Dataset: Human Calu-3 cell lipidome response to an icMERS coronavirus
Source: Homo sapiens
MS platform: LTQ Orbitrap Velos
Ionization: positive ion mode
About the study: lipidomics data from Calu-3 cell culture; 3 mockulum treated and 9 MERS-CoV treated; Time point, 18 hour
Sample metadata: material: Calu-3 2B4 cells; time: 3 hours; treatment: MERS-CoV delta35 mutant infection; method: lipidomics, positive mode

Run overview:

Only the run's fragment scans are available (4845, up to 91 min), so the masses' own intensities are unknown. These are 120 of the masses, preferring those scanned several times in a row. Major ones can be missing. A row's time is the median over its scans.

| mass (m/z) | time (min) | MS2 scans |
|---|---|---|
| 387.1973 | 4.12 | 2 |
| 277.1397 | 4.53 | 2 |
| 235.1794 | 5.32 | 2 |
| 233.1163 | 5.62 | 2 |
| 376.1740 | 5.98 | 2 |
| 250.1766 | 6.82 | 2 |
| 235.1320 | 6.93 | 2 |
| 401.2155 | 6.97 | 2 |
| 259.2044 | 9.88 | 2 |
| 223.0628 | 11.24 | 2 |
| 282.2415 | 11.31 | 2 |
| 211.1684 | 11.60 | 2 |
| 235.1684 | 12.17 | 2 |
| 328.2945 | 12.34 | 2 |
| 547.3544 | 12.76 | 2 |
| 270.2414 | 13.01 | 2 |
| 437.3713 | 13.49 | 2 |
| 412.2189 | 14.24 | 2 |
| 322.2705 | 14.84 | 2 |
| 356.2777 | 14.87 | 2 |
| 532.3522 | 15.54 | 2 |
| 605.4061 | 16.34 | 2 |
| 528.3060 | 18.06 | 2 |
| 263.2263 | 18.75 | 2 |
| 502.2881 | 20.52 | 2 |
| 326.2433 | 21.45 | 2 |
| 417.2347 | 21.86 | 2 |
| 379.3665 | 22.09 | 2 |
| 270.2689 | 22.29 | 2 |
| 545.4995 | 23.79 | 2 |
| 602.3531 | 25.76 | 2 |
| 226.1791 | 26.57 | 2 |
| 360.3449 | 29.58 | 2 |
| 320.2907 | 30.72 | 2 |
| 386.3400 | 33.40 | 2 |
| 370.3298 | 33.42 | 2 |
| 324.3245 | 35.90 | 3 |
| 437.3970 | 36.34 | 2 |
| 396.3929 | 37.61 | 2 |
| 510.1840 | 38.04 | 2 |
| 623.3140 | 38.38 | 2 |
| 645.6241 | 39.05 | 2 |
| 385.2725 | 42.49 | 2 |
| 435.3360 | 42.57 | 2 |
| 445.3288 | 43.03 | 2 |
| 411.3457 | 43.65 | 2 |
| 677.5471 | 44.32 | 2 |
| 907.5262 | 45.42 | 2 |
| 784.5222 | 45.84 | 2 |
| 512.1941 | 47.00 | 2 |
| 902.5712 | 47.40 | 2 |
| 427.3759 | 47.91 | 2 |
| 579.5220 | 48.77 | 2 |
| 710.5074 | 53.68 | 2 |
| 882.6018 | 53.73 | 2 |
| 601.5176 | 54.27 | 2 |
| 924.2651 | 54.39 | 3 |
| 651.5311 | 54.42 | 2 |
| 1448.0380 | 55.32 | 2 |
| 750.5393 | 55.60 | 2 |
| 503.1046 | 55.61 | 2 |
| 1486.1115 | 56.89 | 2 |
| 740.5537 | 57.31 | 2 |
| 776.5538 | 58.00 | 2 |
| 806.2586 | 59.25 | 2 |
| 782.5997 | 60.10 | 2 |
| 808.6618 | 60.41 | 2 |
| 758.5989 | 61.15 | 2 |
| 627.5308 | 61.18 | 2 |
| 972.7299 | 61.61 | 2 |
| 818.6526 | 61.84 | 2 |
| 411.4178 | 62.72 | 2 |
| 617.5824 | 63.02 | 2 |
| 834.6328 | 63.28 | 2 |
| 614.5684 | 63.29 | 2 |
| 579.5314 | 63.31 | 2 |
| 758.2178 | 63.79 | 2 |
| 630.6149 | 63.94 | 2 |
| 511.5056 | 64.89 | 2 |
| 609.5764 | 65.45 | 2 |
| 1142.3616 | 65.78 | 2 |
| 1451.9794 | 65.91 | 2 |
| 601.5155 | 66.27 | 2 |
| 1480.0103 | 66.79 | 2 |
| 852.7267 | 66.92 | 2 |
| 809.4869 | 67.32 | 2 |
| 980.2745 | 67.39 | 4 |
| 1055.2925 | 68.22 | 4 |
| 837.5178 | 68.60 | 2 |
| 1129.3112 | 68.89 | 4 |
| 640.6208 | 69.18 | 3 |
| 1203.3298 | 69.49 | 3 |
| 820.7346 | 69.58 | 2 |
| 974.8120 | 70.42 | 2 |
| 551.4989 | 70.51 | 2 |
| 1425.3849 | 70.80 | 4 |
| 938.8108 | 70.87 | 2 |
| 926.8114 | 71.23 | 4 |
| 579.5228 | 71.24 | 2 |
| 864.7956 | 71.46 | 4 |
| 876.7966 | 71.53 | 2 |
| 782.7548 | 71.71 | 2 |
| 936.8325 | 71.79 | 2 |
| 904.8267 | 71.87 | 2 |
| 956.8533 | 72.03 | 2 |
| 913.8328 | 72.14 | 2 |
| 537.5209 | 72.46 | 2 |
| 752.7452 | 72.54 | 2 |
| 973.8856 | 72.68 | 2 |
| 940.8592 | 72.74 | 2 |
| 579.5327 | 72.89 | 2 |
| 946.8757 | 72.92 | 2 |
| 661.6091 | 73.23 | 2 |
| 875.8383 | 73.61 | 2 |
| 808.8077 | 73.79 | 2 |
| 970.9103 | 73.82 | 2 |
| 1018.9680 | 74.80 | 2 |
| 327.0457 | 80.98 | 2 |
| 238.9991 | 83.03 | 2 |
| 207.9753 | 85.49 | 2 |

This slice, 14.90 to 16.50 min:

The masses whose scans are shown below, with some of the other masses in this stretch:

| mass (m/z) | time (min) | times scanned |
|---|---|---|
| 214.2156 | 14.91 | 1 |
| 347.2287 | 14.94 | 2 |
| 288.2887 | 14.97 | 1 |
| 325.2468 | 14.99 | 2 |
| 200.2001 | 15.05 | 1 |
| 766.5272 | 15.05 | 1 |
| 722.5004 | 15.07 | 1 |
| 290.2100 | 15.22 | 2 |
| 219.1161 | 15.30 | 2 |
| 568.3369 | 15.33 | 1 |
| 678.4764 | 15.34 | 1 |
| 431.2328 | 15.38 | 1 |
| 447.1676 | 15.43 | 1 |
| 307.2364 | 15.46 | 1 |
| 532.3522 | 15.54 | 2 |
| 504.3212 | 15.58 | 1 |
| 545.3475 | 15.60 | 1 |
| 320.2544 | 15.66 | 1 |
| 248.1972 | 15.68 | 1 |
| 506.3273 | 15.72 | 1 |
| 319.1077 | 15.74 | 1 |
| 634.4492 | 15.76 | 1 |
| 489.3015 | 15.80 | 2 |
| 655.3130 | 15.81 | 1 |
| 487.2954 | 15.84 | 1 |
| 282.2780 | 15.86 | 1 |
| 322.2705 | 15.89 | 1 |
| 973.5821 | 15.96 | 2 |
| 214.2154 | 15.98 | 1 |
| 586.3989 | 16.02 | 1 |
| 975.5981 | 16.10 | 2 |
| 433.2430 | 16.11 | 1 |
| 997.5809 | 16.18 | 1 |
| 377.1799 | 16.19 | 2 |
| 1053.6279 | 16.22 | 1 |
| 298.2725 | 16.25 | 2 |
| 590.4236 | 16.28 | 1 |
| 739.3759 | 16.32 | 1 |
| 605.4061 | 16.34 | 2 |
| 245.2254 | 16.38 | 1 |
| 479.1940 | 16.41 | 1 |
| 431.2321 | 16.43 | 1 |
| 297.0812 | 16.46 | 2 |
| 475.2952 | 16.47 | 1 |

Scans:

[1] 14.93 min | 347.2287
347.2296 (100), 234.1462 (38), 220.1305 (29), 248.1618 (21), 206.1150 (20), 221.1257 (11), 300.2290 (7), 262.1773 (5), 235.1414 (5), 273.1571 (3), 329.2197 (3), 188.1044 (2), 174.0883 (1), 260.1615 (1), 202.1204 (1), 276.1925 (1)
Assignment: Ion formula probably C18H32N2NaO3+. Confidence 0.56.
Peak assignments: 188.1044: C10H15NNaO+ loss of C8H17NO2 | 206.1150: C10H17NNaO2+ loss of C8H15NO | 220.1305: C11H19NNaO2+ loss of C7H13NO | 221.1257: C10H18N2NaO2+ loss of C8H14O | 234.1462: C12H21NNaO2+ loss of C6H11NO | 235.1414: C11H20N2NaO2+ loss of C7H12O | 248.1618: C13H23NNaO2+ loss of C5H9NO | 262.1773: C14H25NNaO2+ loss of C4H7NO | 273.1571: C14H22N2NaO2+ loss of C4H10O | 329.2197: C18H30N2NaO2+ loss of H2O | 347.2296: precursor

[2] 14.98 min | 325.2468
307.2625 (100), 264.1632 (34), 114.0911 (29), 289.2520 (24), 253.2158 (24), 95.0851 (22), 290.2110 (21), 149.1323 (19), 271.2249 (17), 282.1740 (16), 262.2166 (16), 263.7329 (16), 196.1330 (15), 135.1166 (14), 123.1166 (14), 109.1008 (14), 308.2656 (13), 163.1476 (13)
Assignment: Ion formula probably C18H33N2O3+. A better scan would help confirm this.

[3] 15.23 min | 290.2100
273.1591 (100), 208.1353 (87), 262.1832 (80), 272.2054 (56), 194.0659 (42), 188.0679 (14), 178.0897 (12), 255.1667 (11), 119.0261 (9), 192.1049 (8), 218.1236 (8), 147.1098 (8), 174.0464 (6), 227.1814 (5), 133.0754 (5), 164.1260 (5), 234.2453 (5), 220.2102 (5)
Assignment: Ion formula probably C18H28NO2+. Some main peaks are unassigned, so the spectrum may be mixed.

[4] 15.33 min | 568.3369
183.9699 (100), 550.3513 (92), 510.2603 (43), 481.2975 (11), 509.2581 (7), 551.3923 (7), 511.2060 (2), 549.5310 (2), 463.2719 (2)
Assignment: Ion formula probably C30H51NO7P+. A better scan would help confirm this. Some main peaks are unassigned, so the spectrum may be mixed.

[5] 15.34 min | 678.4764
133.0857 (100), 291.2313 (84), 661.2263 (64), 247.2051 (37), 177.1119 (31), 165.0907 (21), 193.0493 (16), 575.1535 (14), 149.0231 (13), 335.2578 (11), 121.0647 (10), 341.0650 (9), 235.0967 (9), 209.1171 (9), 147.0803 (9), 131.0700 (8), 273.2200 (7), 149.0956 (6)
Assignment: [M+NH4]+ of C35H64O11; a weak lead is CCCCCCCCCc1ccc(OCCOCCOCCOCCOCCOCCOCCOCCOCCOCCO)cc1 or something close to it. Confidence 0.52.
Peak assignments: 121.0647: C8H9O+ | 131.0700: C6H11O3+ | 133.0857: C6H13O3+ | 147.0803: C10H11O+ | 149.0231: C8H5O3+ | 149.0956: C10H13O+ | 165.0907: C10H13O2+ | 177.1119: C8H17O4+ | 193.0493: C10H9O4+ | 209.1171: C12H17O3+ | 235.0967: C13H15O4+ | 247.2051: C17H27O+ | 273.2200: C19H29O+ | 291.2313: C19H31O2+ | 335.2578: C21H35O3+
Structure candidates for C35H64O11 [M+NH4]+, most likely first: CCCCCCCCCc1ccc(OCCOCCOCCOCCOCCOCCOCCOCCOCCOCCO)cc1 34% | CC(C)CC(C)CC(C)c1ccc(OCCOCCOCCOCCOCCOCCOCCOCCOCCOCCO)cc1 6% | CCC(C)CCC(CC)c1ccc(OCCOCCOCCOCCOCCOCCOCCOCCOCCOCCO)cc1 6% | CCCCCCC(C)(C)c1ccc(OCCOCCOCCOCCOCCOCCOCCOCCOCCOCCO)cc1 4% | CC(C)CCCCCCc1ccc(OCCOCCOCCOCCOCCOCCOCCOCCOCCOCCO)cc1 3% | other 47%

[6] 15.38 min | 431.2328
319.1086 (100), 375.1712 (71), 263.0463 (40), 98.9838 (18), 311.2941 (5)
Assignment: Mass differences fit C4H8 to 375.1712. Candidate ion formulas, none certain: C25H36O4P+ 0.48.

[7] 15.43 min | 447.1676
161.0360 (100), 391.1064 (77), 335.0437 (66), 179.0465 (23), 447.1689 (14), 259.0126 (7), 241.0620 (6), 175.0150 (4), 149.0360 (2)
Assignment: Mass differences fit C4H8 to 391.1064. Candidate ion formulas, none certain: C20H33O7P2+ 0.38; C25H29NaO4P+ 0.10.

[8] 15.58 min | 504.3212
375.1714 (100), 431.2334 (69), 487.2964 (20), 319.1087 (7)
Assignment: Ion formula probably C29H47NO4P+. Confidence 0.59.
Peak assignments: 319.1087: C17H20O4P+ loss of C12H27N | 375.1714: C21H28O4P+ loss of C8H19N | 431.2334: C25H36O4P+ loss of C4H11N | 487.2964: C29H44O4P+ loss of NH3
Structure candidates for C29H43O4P [M+NH4]+, most likely first: CC(C)(C)c1cc2c(c(C(C)(C)C)c1)OP(=O)(O)Oc1c(cc(C(C)(C)C)cc1C(C)(C)C)C2 47% | other 53%

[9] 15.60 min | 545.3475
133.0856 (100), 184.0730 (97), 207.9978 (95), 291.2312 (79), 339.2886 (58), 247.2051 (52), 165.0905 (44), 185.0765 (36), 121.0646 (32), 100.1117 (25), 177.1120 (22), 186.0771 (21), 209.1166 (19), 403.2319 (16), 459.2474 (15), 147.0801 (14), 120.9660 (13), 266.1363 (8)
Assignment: Low-mass fragments fit 133.0856 C6H13O3+, 121.0646 C8H9O+, 100.1117 C6H14N+. Possible markers: 133.0856 (polyethylene glycol unit).

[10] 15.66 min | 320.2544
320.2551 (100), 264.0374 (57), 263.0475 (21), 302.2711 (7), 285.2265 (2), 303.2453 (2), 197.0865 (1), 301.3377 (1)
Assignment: Ion formula probably C18H35NNaO2+. Another ion of the same compound would help confirm this.

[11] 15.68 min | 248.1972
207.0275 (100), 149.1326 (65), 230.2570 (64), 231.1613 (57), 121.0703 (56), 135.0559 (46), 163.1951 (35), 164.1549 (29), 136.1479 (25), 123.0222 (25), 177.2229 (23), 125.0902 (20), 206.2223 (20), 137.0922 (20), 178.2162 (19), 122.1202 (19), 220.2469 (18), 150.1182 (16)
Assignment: Ion formula probably C14H27NNaO+. Another ion of the same compound would help confirm this. Some main peaks are unassigned, so the spectrum may be mixed.

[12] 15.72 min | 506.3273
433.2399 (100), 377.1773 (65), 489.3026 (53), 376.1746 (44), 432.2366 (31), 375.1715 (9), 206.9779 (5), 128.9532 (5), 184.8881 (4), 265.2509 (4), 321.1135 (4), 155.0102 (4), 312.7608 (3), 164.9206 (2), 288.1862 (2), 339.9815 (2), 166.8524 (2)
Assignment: Mass differences fit NH3 to 489.3026. Candidate ion formulas, none certain: C23H49NNaO9+ 0.11.

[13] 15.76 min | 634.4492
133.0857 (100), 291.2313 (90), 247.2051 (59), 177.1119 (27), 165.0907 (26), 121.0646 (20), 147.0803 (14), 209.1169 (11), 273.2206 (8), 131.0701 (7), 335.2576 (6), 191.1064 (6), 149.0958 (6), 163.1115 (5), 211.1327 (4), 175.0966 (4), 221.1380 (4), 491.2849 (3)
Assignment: Tentatively Nonoxynol-9, CCCCCCCCCc1ccc(OCCOCCOCCOCCOCCOCCOCCOCCOCCO)cc1 (C33H60O10, [M+NH4]+). Confidence 0.52. Class: Phenol ethers.
Peak assignments: 121.0646: C8H9O+ | 131.0701: C6H11O3+ | 133.0857: C6H13O3+ | 147.0803: C10H11O+ | 149.0958: C10H13O+ | 163.1115: C11H15O+ | 165.0907: C10H13O2+ | 177.1119: C8H17O4+ | 191.1064: C12H15O2+ | 209.1169: C12H17O3+ | 247.2051: C17H27O+ | 273.2206: C19H29O+ | 291.2313: C19H31O2+ | 335.2576: C21H35O3+
Structure candidates for C33H60O10 [M+NH4]+, most likely first: Nonoxynol-9, CCCCCCCCCc1ccc(OCCOCCOCCOCCOCCOCCOCCOCCOCCO)cc1 52% | CCC(C)CCC(CC)c1ccc(OCCOCCOCCOCCOCCOCCOCCOCCOCCO)cc1 7% | CCC(C)CC(C)(CC)c1ccc(OCCOCCOCCOCCOCCOCCOCCOCCOCCO)cc1 6% | CCCCCCC(C)(C)c1ccc(OCCOCCOCCOCCOCCOCCOCCOCCOCCO)cc1 5% | other 30%

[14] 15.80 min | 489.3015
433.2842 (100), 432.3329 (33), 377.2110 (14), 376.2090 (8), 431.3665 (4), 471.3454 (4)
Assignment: Ion formula probably C29H44O4P+. What was isolated is the M+2 isotope of that ion.

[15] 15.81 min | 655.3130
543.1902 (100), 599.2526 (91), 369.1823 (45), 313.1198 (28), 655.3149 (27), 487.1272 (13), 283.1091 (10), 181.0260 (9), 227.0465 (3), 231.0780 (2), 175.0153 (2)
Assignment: Mass differences fit C4H8 to 599.2526. Candidate ion formulas, none certain: C40H44N2NaO5+ 0.19.

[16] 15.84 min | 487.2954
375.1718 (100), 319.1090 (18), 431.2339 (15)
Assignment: Tentatively CC(C)(C)c1cc2c(c(C(C)(C)C)c1)OP(=O)(O)Oc1c(cc(C(C)(C)C)cc1C(C)(C)C)C2 (C29H43O4P, [M+H]+). Confidence 0.54. Class: Organic phosphoric acids and derivatives.
Peak assignments: 319.1090: C17H20O4P+ loss of C12H24 | 375.1718: C21H28O4P+ loss of C8H16 | 431.2339: C25H36O4P+ loss of C4H8
Structure candidates for C29H43O4P [M+H]+, most likely first: CC(C)(C)c1cc2c(c(C(C)(C)C)c1)OP(=O)(O)Oc1c(cc(C(C)(C)C)cc1C(C)(C)C)C2 54% | CC(C)(C)c1ccc2c(C(C)(C)C)c1Cc1c(C(C)(C)C)ccc(c1C(C)(C)C)OP(=O)(O)O2 4% | COP1(=O)Oc2c(cc(C(C)(C)C)cc2C(C)(C)C)-c2cc(C(C)(C)C)cc(C(C)(C)C)c2O1 4% | CC(C)(C)c1cc2c(c(C(C)(C)C)c1)Cc1c(cc(C(C)(C)C)cc1C(C)(C)C)OP(=O)(O)O2 4% | other 34%

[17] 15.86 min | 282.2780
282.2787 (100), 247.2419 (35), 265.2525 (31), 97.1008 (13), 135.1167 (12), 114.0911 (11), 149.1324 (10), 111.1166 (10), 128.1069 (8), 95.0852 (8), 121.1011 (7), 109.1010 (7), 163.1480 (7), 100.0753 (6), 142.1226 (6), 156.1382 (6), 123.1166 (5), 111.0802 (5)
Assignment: Tentatively the lipid FA 18:1 amide (C18H35NO, [M+H]+). Confidence 0.61.
Peak assignments: 95.0852: C7H11+ loss of C11H25NO | 97.1008: C7H13+ loss of C11H23NO | 100.0753: C5H10NO+ loss of C13H26 | 109.1010: C8H13+ loss of C10H23NO | 111.0802: C7H11O+ loss of C11H25N | 111.1166: C8H15+ loss of C10H21NO | 114.0911: C6H12NO+ loss of C12H24 | 121.1011: C9H13+ | 123.1166: C9H15+ loss of C9H21NO | 128.1069: C7H14NO+ loss of C11H22 | 135.1167: C10H15+ | 142.1226: C8H16NO+ loss of C10H20 | 149.1324: C11H17+ | 156.1382: C9H18NO+ loss of C9H18 | 247.2419: C18H31+ loss of H2O + NH3 | 265.2525: C18H33O+ loss of NH3 | 282.2787: precursor

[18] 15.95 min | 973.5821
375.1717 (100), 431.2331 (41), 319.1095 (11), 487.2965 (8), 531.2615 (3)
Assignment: Ion formula probably C58H87O8P2+. Confidence 0.83.
Peak assignments: 319.1095: C17H20O4P+ | 375.1717: C21H28O4P+ | 487.2965: C29H44O4P+

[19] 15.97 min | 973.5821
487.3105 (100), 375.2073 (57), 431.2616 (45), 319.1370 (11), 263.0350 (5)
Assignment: Ion formula probably C58H87O8P2+. A better scan would help confirm this. Confidence 0.82.
Peak assignments: 375.2073: C22H32O3P+

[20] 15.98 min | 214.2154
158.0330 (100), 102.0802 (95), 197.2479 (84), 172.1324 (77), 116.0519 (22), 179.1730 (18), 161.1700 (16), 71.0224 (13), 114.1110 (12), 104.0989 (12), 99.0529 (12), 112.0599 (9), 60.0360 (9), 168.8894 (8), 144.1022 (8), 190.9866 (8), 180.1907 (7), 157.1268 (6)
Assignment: No confident match or formula.

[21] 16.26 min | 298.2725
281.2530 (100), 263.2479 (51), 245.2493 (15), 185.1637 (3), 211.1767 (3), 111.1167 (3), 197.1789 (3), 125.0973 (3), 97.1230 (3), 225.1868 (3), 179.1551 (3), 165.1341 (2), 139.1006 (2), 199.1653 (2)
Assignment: Ion formula probably C18H36NO2+. A better scan would help confirm this. Some main peaks are unassigned, so the spectrum may be mixed.

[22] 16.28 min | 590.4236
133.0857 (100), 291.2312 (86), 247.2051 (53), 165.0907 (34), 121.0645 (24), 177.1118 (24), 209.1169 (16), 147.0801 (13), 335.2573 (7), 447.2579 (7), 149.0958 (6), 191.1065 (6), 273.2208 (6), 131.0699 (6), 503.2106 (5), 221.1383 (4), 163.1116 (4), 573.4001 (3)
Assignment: [M+NH4]+ of C31H56O9; a weak lead is CCCCCCCCCc1ccc(OCCOCCOCCOCCOCCOCCOCCOCCO)cc1 or something close to it. Confidence 0.52.
Peak assignments: 121.0645: C8H9O+ | 131.0699: C6H11O3+ | 147.0801: C10H11O+ | 149.0958: C10H13O+ | 165.0907: C10H13O2+ | 191.1065: C12H15O2+ | 209.1169: C12H17O3+ | 247.2051: C17H27O+ | 273.2208: C19H29O+ | 291.2312: C19H31O2+ | 447.2579: C22H39O9+ loss of C9H21N
Structure candidates for C31H56O9 [M+NH4]+, most likely first: CCCCCCCCCc1ccc(OCCOCCOCCOCCOCCOCCOCCOCCO)cc1 32% | CCCCCCC(C)(C)c1ccc(OCCOCCOCCOCCOCCOCCOCCOCCO)cc1 6% | CCC(C)CCC(CC)c1ccc(OCCOCCOCCOCCOCCOCCOCCOCCO)cc1 4% | CCCCC(CCCC)c1ccc(OCCOCCOCCOCCOCCOCCOCCOCCO)cc1 4% | CCCCCC(C)(CC)c1ccc(OCCOCCOCCOCCOCCOCCOCCOCCO)cc1 3% | other 51%

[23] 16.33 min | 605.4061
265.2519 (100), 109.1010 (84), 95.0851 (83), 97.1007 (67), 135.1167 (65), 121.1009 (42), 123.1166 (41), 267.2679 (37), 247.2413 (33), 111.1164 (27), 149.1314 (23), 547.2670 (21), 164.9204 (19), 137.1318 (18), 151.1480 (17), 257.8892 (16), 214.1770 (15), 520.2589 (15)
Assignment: Low-mass fragments fit 151.1480 C11H19+, 137.1318 C10H17+, 135.1167 C10H15+, 123.1166 C9H15+, 121.1009 C9H13+, 111.1164 C8H15+, 109.1010 C8H13+, 97.1007 C7H13+, 95.0851 C7H11+. Candidate ion formulas, none certain: C32H61O8S+ 0.28.

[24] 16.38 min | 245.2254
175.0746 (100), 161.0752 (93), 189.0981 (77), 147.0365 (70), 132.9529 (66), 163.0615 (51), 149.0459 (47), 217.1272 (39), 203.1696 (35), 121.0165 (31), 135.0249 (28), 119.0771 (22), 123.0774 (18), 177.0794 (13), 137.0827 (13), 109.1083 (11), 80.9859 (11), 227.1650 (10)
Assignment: Composition C18H29+; not identified further. A better scan would help confirm this. Some main peaks are unassigned, so the spectrum may be mixed.

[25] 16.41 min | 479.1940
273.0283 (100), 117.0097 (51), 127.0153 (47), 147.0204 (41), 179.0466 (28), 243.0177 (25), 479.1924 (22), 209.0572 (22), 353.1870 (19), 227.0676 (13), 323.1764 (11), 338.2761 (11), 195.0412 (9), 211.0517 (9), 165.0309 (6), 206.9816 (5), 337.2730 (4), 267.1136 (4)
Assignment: C21H37O8P2+; most likely C21H36O8P2 as [M+H]+. No structure assigned. Confidence 0.81.
Peak assignments: 127.0153: C2H8O4P+ | 147.0204: C5H8O3P+ | 165.0309: C5H10O4P+ | 179.0466: C6H12O4P+ | 195.0412: C6H12O5P+ | 206.9816: C2H9O7P2+ | 209.0572: C7H14O5P+ | 211.0517: C10H12O3P+ | 243.0177: C6H13O6P2+ | 273.0283: C7H15O7P2+ | 323.1764: C18H28O3P+ loss of C3H9O5P | 353.1870: C19H30O4P+ loss of C2H7O4P | 479.1924: precursor
Structure candidates for C21H36O8P2 [M+H]+, most likely first: COP(=O)(OC)OCC1(CO)COP(Oc2ccc(C(C)(C)C)cc2C(C)(C)C)OC1 (in silico) 13% | other 87%

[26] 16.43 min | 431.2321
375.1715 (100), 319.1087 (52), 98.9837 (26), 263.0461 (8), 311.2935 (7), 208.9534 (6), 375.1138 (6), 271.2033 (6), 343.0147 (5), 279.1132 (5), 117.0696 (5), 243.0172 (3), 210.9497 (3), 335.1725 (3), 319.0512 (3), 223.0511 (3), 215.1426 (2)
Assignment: Mass differences fit C4H8 to 375.1715. Candidate ion formulas, none certain: C25H36O4P+ 0.24.

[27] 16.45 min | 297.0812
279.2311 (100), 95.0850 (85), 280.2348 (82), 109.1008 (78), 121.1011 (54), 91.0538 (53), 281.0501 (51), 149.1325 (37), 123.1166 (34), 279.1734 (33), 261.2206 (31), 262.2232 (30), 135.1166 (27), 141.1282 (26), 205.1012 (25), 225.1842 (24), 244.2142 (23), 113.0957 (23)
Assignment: Low-mass fragments fit 95.0850 C7H11+, 91.0538 C7H7+. Possible markers: 91.0538 (benzyl or tropylium).

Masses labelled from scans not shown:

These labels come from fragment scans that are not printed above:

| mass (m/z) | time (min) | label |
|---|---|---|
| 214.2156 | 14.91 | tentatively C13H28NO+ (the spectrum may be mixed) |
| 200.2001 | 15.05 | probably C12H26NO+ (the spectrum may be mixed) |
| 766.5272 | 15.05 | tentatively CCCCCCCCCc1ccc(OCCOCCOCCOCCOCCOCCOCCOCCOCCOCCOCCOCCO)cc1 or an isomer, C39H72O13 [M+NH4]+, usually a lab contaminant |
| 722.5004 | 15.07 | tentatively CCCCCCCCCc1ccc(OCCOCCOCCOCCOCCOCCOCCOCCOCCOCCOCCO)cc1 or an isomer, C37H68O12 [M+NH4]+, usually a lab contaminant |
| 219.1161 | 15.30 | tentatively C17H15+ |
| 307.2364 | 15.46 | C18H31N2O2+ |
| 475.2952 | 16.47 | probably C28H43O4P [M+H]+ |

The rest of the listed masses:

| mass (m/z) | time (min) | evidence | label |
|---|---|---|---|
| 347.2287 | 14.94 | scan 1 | tentatively C18H32N2NaO3+ |
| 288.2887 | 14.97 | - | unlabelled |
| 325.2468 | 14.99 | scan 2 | tentatively C18H33N2O3+ |
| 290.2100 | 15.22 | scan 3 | tentatively C18H28NO2+ (the spectrum may be mixed) |
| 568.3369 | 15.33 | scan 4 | tentatively C30H51NO7P+ (the spectrum may be mixed) |
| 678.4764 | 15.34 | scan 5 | tentatively CCCCCCCCCc1ccc(OCCOCCOCCOCCOCCOCCOCCOCCOCCOCCO)cc1 or an isomer, C35H64O11 [M+NH4]+, usually a lab contaminant |
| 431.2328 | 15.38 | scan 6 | unlabelled |
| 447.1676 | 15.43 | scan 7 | unlabelled |
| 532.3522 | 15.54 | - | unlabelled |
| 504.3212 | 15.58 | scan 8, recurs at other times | tentatively C29H47NO4P+ (perhaps background, or a peak's tail) |
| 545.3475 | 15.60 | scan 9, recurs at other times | unlabelled (perhaps background, or a peak's tail) |
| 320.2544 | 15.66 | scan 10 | tentatively C18H35NNaO2+ |
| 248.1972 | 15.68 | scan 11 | tentatively C14H27NNaO+ (the spectrum may be mixed) |
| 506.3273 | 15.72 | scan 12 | unlabelled |
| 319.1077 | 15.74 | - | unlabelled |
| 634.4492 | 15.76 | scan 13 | tentatively Nonoxynol-9, C33H60O10 [M+NH4]+, usually a lab contaminant |
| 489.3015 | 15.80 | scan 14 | perhaps an isotope peak of C29H44O4P+ |
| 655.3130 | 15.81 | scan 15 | unlabelled |
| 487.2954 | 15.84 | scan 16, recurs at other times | tentatively CC(C)(C)c1cc2c(c(C(C)(C)C)c1)OP(=O)(O)Oc1c(cc(C(C)(C)C)cc1C(C)(C)C)C2, C29H43O4P [M+H]+, usually a lab contaminant (perhaps background, or a peak's tail) |
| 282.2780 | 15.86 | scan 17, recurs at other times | tentatively FA 18:1 amide, C18H35NO [M+H]+, usually a lab contaminant (perhaps background, or a peak's tail) |
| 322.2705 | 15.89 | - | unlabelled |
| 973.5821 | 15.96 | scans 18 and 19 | tentatively C58H87O8P2+ |
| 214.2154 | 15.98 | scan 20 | unlabelled |
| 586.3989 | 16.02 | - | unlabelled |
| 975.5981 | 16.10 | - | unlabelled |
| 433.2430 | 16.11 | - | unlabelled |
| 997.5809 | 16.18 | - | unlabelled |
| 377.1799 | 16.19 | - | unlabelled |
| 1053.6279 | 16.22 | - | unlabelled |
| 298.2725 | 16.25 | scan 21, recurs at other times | tentatively C18H36NO2+ (the spectrum may be mixed) (perhaps background, or a peak's tail) |
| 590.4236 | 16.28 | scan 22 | tentatively CCCCCCCCCc1ccc(OCCOCCOCCOCCOCCOCCOCCOCCO)cc1 or an isomer, C31H56O9 [M+NH4]+, usually a lab contaminant |
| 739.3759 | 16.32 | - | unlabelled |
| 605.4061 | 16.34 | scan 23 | unlabelled |
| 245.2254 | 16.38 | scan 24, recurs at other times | probably C18H29+ (the spectrum may be mixed) (perhaps background, or a peak's tail) |
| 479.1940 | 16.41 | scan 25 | probably C21H36O8P2 [M+H]+ |
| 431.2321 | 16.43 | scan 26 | unlabelled |
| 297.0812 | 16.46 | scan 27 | unlabelled |